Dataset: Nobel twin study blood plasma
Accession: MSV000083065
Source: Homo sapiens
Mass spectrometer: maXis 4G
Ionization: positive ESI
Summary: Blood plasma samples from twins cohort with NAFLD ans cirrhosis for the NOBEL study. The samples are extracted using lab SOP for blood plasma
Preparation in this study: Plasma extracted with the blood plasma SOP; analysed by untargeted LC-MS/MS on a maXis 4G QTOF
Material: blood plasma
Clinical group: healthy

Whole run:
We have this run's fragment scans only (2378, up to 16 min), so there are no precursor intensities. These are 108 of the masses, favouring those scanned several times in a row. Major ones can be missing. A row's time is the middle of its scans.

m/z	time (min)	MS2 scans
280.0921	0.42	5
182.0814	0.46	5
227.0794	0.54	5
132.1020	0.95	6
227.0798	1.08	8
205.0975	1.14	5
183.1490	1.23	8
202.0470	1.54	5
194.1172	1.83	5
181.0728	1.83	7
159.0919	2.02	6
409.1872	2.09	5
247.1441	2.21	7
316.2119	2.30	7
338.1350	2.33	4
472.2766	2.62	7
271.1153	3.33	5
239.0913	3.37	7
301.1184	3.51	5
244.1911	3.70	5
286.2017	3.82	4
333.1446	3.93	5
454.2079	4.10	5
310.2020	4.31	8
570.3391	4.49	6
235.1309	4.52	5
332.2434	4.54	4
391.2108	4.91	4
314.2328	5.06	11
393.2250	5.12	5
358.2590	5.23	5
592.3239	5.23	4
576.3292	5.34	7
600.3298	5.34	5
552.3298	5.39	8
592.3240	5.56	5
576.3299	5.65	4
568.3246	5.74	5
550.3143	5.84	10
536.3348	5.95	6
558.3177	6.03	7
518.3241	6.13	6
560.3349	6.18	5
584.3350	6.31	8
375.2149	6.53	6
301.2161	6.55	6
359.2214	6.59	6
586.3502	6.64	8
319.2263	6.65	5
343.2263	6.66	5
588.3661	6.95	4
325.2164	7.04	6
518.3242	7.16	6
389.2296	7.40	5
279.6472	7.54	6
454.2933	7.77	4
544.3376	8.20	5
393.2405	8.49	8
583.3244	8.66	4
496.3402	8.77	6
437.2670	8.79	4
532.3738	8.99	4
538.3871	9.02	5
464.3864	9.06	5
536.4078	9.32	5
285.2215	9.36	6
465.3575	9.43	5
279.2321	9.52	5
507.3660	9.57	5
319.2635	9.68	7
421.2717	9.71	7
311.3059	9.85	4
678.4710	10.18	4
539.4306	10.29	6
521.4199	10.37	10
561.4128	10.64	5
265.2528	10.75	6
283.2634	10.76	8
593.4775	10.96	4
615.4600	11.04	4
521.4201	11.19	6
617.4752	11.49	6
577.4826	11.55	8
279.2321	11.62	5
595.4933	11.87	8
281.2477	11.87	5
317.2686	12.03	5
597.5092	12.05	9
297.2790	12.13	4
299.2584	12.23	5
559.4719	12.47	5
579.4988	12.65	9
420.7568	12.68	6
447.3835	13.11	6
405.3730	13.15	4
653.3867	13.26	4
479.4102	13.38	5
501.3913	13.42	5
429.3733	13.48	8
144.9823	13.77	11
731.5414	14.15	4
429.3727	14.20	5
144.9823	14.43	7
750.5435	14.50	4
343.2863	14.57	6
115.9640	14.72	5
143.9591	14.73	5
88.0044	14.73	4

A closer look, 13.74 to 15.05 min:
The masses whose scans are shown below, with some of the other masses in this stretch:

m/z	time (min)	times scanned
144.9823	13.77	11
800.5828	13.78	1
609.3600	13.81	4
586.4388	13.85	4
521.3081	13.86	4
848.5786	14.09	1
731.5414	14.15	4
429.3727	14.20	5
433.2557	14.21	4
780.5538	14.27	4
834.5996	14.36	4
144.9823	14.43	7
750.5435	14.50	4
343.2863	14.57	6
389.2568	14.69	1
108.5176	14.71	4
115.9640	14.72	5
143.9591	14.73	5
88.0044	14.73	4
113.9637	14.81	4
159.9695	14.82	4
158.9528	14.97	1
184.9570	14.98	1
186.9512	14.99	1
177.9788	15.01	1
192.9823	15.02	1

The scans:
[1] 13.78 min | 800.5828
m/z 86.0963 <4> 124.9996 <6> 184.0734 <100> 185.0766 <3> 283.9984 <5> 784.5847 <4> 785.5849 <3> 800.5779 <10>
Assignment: Tentative composition C44H83NO9P+. Likely class: Glycerophospholipids.
Peak formulas, by exact mass:
124.9996 = C2H6O4P+
184.0734 = C5H15NO4P+
800.5779 = precursor

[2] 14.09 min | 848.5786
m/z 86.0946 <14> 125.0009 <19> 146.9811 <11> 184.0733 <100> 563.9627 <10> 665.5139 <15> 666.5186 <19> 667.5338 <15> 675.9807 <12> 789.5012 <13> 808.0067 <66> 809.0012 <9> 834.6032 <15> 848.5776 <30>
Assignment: Tentative composition C48H83NO9P+. This scan alone may not settle the call.
Peak formulas, by exact mass:
125.0009 = C2H6O4P+
184.0733 = C5H15NO4P+
667.5338 = C46H69NO2+•
848.5776 = precursor

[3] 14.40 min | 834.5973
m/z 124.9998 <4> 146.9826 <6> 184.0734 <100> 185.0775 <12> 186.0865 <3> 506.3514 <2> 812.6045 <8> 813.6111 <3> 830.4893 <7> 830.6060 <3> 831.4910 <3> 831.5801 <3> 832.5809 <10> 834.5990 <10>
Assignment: Ion formula C46H86NNaO8P+; adduct and structure open. Likely class: Glycerophospholipids. This ion alone may not settle the call.
Peak formulas, by exact mass:
146.9826 = C2H5NaO4P+
834.5990 = precursor

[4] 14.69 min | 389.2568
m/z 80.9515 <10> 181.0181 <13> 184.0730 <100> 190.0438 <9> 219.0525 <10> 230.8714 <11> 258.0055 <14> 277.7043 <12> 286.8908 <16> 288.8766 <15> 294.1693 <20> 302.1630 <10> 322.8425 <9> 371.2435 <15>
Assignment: No formula scored well. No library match.

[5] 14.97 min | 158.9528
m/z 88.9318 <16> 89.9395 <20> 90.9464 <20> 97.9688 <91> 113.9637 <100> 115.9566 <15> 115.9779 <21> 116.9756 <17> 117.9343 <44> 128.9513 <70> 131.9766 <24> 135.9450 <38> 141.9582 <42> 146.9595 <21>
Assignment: Reads as inorganic or metal-containing ion.

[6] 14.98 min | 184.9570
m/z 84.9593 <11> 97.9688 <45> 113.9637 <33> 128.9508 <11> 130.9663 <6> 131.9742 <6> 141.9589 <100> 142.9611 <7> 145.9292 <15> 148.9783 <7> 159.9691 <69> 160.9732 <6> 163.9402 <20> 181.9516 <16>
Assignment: Reads as inorganic or metal-containing ion.

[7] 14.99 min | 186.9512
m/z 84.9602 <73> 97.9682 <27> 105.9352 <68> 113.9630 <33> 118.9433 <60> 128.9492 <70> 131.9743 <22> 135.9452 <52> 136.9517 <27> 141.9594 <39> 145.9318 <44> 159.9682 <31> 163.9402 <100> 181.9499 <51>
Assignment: Reads as inorganic or metal-containing ion.

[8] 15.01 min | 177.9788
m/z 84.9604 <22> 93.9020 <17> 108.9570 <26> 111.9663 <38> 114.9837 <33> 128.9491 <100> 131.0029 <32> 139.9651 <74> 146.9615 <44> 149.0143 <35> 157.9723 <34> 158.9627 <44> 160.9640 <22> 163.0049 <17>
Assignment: Reads as inorganic or metal-containing ion.

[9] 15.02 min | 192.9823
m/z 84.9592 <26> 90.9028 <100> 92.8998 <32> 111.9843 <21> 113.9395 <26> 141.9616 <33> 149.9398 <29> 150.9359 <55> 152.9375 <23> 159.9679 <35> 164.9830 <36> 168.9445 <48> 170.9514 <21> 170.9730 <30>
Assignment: Reads as inorganic or metal-containing ion.

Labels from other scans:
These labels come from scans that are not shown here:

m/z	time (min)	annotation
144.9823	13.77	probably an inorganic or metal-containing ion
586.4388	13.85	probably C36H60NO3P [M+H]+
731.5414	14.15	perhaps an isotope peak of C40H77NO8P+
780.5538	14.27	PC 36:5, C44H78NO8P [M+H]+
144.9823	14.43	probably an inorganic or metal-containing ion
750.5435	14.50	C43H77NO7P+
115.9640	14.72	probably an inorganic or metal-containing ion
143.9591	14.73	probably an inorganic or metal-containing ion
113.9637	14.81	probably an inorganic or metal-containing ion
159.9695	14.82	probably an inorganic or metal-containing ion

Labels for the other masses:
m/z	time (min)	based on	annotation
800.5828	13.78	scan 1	tentatively C44H83NO9P+
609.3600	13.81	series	probably an ethoxylated polymer, in a series 44.026 Da apart in neutral mass
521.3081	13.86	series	probably an ethoxylated polymer, in a series 44.026 Da apart in neutral mass
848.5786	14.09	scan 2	tentatively C48H83NO9P+
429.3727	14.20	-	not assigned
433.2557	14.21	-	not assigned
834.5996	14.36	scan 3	probably C46H86NNaO8P+
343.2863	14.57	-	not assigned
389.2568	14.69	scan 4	not assigned
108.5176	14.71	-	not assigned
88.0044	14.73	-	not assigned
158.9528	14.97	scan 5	probably an inorganic or metal-containing ion
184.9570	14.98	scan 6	probably an inorganic or metal-containing ion
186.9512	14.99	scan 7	probably an inorganic or metal-containing ion
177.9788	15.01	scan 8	probably an inorganic or metal-containing ion
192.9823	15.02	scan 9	probably an inorganic or metal-containing ion